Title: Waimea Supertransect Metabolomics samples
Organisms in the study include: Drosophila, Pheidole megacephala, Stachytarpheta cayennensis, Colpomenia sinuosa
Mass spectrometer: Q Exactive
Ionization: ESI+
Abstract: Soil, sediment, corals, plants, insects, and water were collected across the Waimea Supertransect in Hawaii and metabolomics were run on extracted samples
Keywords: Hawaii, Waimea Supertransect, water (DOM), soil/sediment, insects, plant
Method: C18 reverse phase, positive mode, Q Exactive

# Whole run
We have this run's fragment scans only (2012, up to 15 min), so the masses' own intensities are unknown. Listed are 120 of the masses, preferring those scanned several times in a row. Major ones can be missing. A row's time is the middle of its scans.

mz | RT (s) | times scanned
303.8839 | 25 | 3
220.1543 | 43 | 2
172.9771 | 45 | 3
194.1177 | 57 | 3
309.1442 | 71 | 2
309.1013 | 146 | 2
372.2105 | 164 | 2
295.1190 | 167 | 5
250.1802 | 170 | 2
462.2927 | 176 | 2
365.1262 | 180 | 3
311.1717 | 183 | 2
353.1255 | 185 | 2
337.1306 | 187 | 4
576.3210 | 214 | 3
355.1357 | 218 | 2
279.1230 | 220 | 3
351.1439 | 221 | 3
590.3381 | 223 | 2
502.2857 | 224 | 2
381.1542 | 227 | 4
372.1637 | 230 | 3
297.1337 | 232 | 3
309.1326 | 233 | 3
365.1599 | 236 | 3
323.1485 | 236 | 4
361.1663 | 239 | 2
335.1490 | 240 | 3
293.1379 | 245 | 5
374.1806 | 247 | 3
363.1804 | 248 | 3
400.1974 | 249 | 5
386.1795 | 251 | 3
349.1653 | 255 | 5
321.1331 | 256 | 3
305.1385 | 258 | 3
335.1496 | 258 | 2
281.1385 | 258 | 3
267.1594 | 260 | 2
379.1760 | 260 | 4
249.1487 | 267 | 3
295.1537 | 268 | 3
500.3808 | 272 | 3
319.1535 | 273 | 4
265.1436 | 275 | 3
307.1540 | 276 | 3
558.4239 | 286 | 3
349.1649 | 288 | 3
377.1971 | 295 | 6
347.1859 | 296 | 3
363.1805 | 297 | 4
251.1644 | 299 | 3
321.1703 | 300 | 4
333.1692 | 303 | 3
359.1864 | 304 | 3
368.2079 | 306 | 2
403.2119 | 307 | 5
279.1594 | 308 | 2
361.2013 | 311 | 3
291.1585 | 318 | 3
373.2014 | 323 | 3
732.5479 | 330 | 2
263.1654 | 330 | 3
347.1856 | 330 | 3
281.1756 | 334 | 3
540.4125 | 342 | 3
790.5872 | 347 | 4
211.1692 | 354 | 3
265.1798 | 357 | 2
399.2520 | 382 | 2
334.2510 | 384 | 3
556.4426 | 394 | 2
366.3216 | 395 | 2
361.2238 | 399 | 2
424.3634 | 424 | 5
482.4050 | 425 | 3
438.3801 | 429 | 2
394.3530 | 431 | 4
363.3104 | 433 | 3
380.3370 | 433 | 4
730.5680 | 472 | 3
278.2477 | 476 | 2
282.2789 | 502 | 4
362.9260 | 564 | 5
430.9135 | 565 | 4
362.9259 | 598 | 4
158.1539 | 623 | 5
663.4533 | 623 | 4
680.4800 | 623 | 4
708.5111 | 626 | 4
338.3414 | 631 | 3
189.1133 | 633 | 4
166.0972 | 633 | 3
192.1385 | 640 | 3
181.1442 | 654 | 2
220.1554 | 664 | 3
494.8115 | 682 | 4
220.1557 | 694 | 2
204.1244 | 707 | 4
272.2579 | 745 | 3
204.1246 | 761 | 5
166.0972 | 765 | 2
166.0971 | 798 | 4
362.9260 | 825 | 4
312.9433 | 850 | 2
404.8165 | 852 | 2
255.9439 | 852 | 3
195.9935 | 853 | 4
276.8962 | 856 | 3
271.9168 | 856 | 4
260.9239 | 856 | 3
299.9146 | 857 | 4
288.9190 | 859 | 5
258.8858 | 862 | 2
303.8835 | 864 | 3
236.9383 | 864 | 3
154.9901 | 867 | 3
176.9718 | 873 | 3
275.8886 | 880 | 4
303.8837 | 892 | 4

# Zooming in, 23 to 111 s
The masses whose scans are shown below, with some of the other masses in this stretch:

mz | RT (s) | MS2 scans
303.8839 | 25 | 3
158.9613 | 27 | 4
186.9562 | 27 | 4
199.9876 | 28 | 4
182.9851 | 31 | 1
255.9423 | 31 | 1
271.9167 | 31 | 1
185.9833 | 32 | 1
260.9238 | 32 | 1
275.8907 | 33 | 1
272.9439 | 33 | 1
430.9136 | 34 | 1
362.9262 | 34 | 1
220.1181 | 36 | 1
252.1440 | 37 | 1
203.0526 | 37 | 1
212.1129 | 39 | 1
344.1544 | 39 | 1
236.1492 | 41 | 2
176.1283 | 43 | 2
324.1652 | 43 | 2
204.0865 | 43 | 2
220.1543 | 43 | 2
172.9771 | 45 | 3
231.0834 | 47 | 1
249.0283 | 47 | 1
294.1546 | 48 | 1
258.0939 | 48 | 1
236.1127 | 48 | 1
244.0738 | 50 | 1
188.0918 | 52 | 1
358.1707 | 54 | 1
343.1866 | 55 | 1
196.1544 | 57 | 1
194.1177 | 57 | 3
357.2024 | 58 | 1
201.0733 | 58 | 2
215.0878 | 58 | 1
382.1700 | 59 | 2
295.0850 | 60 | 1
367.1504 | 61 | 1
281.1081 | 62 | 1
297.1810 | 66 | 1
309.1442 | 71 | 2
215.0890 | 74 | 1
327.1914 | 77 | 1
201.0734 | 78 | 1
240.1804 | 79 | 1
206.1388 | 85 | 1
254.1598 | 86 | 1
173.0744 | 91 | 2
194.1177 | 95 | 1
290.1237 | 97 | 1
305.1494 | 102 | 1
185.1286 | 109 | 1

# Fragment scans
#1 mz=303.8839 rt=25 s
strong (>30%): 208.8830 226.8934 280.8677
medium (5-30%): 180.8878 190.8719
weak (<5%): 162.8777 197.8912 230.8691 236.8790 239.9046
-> Likely inorganic or metal-containing ion.

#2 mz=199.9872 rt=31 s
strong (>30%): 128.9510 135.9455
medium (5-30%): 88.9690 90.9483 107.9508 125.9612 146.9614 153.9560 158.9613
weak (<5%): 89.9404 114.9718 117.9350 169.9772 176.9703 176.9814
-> Likely inorganic or metal-containing ion.

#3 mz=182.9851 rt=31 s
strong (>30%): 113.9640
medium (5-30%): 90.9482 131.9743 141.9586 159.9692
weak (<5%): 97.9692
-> Likely inorganic or metal-containing ion.

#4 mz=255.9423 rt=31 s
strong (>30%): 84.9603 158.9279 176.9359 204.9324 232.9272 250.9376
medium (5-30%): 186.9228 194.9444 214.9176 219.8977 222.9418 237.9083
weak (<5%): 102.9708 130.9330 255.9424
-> Likely inorganic or metal-containing ion.

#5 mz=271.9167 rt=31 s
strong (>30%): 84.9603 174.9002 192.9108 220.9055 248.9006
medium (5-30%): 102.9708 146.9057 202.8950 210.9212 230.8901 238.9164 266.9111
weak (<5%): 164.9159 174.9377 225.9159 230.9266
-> Likely inorganic or metal-containing ion.

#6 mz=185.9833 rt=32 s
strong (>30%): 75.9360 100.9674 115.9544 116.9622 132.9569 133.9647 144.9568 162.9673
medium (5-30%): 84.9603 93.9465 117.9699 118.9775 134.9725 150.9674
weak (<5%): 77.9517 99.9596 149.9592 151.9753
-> Likely inorganic or metal-containing ion.

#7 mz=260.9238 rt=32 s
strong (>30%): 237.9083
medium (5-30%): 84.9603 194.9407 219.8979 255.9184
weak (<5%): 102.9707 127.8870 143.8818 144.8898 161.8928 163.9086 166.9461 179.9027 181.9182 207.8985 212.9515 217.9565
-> Likely inorganic or metal-containing ion.

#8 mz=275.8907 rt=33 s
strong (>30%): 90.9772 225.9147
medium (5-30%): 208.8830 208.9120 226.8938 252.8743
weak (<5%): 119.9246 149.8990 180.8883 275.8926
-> Likely inorganic or metal-containing ion.

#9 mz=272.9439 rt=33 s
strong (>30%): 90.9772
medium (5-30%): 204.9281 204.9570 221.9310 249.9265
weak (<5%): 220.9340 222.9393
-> Likely inorganic or metal-containing ion.

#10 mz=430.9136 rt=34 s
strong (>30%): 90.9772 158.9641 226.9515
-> Likely salt cluster ion.

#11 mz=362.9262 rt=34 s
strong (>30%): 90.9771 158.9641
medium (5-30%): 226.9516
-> Likely salt cluster ion.

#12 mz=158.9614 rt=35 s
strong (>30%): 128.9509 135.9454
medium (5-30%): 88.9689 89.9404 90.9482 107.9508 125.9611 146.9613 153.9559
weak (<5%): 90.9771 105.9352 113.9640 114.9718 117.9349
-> Likely salt cluster ion.

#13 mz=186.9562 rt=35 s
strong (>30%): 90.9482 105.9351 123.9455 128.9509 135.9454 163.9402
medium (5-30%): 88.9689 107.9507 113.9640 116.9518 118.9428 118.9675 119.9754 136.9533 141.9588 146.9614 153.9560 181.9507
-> Likely inorganic or metal-containing ion.

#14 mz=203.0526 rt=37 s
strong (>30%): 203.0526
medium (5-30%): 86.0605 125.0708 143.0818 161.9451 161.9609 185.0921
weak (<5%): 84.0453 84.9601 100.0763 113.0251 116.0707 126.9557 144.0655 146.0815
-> Best ion formula, uncertain: C6H12NaO6+. A better scan would help confirm this.

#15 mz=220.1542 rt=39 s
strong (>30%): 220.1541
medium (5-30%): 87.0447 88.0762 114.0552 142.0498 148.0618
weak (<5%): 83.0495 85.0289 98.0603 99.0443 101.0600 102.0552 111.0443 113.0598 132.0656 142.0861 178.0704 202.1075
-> Best ion formula, uncertain: C10H22NO4+. A better scan would help confirm this.
Peaks: m/z 83.0495 C5H7O+; m/z 85.0289 C4H5O2+; m/z 87.0447 C4H7O2+ (C6H15NO2 lost); m/z 88.0762 C4H10NO+ (C6H12O3 lost); m/z 98.0603 C5H8NO+; m/z 99.0443 C5H7O2+; m/z 101.0600 C5H9O2+ (C5H13NO2 lost); m/z 102.0552 C4H8NO2+ (C6H14O2 lost); m/z 111.0443 C6H7O2+; m/z 113.0598 C6H9O2+; m/z 114.0552 C5H8NO2+; m/z 132.0656 C5H10NO3+ (C5H12O lost); m/z 142.0861 C7H12NO2+; m/z 148.0618 C5H10NO4+ (C5H12 lost); m/z 220.1541 C10H22NO4+ (precursor)

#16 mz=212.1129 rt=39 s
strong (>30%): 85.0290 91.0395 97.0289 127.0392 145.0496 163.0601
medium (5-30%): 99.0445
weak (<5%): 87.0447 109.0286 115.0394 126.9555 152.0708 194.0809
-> Tentatively Methyl beta-galactoside, COC1OC(CO)C(O)C(O)C1O or a related isomer (C7H14O6, [M+NH4]+).
Peaks: m/z 85.0290 C4H5O2+; m/z 91.0395 C3H7O3+ (C4H11NO3 lost); m/z 97.0289 C5H5O2+; m/z 99.0445 C5H7O2+; m/z 109.0286 C6H5O2+; m/z 127.0392 C6H7O3+; m/z 145.0496 C6H9O4+; m/z 163.0601 C6H11O5+

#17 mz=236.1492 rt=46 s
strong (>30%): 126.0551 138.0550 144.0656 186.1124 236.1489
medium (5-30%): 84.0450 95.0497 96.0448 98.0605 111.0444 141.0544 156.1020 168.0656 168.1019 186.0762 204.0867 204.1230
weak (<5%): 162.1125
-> Best ion formula, uncertain: C10H22NO5+.
Peaks: m/z 84.0450 C4H6NO+; m/z 95.0497 C6H7O+; m/z 96.0448 C5H6NO+; m/z 98.0605 C5H8NO+; m/z 111.0444 C6H7O2+; m/z 126.0551 C6H8NO2+; m/z 138.0550 C7H8NO2+; m/z 141.0544 C7H9O3+; m/z 156.1020 C8H14NO2+; m/z 162.1125 C7H16NO3+ (C3H6O2 lost); m/z 168.1019 C9H14NO2+; m/z 186.1124 C9H16NO3+; m/z 204.1230 C9H18NO4+ (CH4O lost); m/z 236.1489 C10H22NO5+ (precursor)

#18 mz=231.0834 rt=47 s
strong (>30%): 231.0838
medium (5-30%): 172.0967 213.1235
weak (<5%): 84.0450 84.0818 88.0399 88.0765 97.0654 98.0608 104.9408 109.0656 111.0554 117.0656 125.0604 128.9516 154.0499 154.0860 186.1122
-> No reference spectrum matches. No formula scored well. Fragments with one fitting formula: 111.0554 C5H7N2O+.

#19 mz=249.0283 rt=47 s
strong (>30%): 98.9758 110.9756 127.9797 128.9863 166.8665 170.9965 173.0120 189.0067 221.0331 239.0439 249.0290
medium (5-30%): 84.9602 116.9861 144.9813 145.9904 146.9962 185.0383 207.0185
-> Likely calcium adduct ion: CaC7H13O7+.

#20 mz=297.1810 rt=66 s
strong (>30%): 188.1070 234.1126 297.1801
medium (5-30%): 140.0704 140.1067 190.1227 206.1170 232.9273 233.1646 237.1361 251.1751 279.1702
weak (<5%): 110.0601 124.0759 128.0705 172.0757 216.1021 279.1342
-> Composition C15H25N2O4+; not identified further.
Peaks: m/z 110.0601 C6H8NO+ (C9H17NO3 lost); m/z 124.0759 C7H10NO+ (C8H15NO3 lost); m/z 128.0705 C6H10NO2+ (C9H15NO2 lost); m/z 140.0704 C7H10NO2+ (C8H15NO2 lost); m/z 140.1067 C8H14NO+ (C7H11NO3 lost); m/z 188.1070 C12H14NO+; m/z 190.1227 C12H16NO+ (C3H9NO3 lost); m/z 216.1021 C13H14NO2+; m/z 233.1646 C14H21N2O+ (CH2O2 + H2O lost); m/z 234.1126 C13H16NO3+; m/z 237.1361 C13H19NO3+•; m/z 251.1751 C14H23N2O2+ (CH2O2 lost); m/z 279.1702 C15H23N2O3+ (H2O lost); m/z 297.1801 C15H25N2O4+ (precursor)

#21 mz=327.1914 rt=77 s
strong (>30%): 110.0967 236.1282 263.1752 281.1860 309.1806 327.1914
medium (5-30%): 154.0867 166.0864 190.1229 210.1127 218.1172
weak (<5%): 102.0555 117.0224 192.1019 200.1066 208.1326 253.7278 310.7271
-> Ion C16H27N2O5+, likely [M+H]+ of C16H26N2O5; structure open.
Peaks: m/z 102.0555 C4H8NO2+; m/z 110.0967 C7H12N+; m/z 154.0867 C8H12NO2+ (C8H15NO3 lost); m/z 166.0864 C9H12NO2+ (C7H15NO3 lost); m/z 190.1229 C12H16NO+ (C4H11NO4 lost); m/z 210.1127 C11H16NO3+ (C5H11NO2 lost); m/z 218.1172 C13H16NO2+; m/z 236.1282 C13H18NO3+ (C3H9NO2 lost); m/z 263.1752 C15H23N2O2+ (CH2O2 + H2O lost); m/z 281.1860 C15H25N2O3+ (CH2O2 lost); m/z 309.1806 C16H25N2O4+ (H2O lost); m/z 327.1914 C16H27N2O5+ (precursor)

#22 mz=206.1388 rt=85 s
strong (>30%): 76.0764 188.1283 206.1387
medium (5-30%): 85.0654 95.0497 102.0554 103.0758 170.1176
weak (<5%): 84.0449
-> Dexpanthenol, C9H19NO4, [M+H]+, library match (level 2). SMILES CC(C)(CO)C(O)C(=O)NCCCO.
Peaks: m/z 76.0764 C3H10NO+ (C6H10O3 lost); m/z 84.0449 C4H6NO+; m/z 85.0654 C5H9O+ (C4H11NO3 lost); m/z 95.0497 C6H7O+; m/z 102.0554 C4H8NO2+ (piece *C(=O)NCCCO); m/z 103.0758 C5H11O2+ (piece *C(O)C(C)(C)CO); m/z 170.1176 C9H16NO2+ (2 H2O lost); m/z 188.1283 C9H18NO3+ (H2O lost); m/z 206.1387 C9H20NO4+ (precursor)

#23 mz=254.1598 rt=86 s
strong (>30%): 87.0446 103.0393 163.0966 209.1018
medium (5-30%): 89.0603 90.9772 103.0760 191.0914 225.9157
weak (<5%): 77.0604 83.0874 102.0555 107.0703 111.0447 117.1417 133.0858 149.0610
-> Composition C10H24NO6+; not identified further.
Peaks: m/z 77.0604 C3H9O2+ (C7H15NO4 lost); m/z 87.0446 C4H7O2+; m/z 89.0603 C4H9O2+ (C6H15NO4 lost); m/z 103.0393 C4H7O3+; m/z 103.0760 C5H11O2+ (C5H13NO4 lost); m/z 133.0858 C6H13O3+ (C4H11NO3 lost); m/z 163.0966 C7H15O4+ (C3H9NO2 lost); m/z 191.0914 C8H15O5+; m/z 209.1018 C8H17O6+ (C2H7N lost)

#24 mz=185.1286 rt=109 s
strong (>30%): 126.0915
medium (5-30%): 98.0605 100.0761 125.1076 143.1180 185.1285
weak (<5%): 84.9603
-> Composition C9H17N2O2+; not identified further.
Peaks: m/z 98.0605 C5H8NO+ (C4H9NO lost); m/z 100.0761 C5H10NO+ (C4H7NO lost); m/z 125.1076 C7H13N2+ (C2H4O2 lost); m/z 126.0915 C7H12NO+ (C2H5NO lost); m/z 143.1180 C7H15N2O+ (C2H2O lost); m/z 185.1285 C9H17N2O2+ (precursor)

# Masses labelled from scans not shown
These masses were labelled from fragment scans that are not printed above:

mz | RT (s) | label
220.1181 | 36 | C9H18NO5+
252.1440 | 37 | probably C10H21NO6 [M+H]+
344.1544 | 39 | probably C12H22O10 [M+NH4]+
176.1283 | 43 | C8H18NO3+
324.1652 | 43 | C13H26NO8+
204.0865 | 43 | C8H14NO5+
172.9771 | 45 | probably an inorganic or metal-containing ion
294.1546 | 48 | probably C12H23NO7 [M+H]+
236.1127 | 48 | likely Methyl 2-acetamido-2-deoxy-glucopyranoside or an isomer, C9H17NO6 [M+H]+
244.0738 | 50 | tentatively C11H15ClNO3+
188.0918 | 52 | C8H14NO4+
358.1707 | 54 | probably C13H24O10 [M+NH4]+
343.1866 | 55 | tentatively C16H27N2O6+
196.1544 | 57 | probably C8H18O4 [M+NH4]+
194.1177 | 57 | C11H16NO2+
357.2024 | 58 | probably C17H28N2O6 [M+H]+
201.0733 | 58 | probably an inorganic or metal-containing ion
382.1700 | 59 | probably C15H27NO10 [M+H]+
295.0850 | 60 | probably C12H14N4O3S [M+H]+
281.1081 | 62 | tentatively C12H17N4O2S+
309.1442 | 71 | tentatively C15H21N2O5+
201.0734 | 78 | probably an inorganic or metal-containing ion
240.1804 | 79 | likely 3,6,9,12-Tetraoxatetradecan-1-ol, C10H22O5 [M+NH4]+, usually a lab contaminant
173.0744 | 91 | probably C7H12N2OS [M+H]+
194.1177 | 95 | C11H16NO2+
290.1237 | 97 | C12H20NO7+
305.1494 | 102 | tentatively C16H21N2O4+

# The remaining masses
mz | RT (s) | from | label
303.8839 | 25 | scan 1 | probably an inorganic or metal-containing ion
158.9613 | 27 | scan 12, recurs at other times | probably a salt cluster ion (perhaps background, or a peak's tail)
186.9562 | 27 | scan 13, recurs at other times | probably an inorganic or metal-containing ion (perhaps background, or a peak's tail)
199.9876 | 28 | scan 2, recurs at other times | probably an inorganic or metal-containing ion (perhaps background, or a peak's tail)
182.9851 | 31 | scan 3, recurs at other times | probably an inorganic or metal-containing ion (perhaps background, or a peak's tail)
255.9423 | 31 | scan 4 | probably an inorganic or metal-containing ion
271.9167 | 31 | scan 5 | probably an inorganic or metal-containing ion
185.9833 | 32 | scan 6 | probably an inorganic or metal-containing ion
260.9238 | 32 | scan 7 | probably an inorganic or metal-containing ion
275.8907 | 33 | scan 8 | probably an inorganic or metal-containing ion
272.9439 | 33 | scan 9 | probably an inorganic or metal-containing ion
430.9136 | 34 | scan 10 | probably a salt cluster ion
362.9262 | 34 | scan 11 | probably a salt cluster ion
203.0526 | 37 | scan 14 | tentatively C6H12NaO6+
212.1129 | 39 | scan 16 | tentatively Methyl beta-galactoside or an isomer, C7H14O6 [M+NH4]+
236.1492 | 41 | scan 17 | tentatively C10H22NO5+
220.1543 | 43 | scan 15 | tentatively C10H22NO4+
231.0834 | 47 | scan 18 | unlabelled
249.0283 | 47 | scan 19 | probably a calcium adduct ion
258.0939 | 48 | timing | probably [M+Na]+ of the molecule that gives 236.1127 (likely Methyl 2-acetamido-2-deoxy-glucopyranoside or an isomer)
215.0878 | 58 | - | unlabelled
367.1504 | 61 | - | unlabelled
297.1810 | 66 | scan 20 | C15H25N2O4+
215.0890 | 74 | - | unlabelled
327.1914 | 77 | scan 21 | probably C16H26N2O5 [M+H]+
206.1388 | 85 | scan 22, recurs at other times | putatively Dexpanthenol, C9H19NO4 [M+H]+ (perhaps background, or a peak's tail)
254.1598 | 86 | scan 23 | C10H24NO6+
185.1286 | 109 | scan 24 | C9H17N2O2+

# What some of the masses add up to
- At 48 s, 2 masses probably come from one molecule, likely Methyl 2-acetamido-2-deoxy-glucopyranoside or an isomer (C9H17NO6): 236.1127 [M+H]+ and 258.0939 [M+Na]+.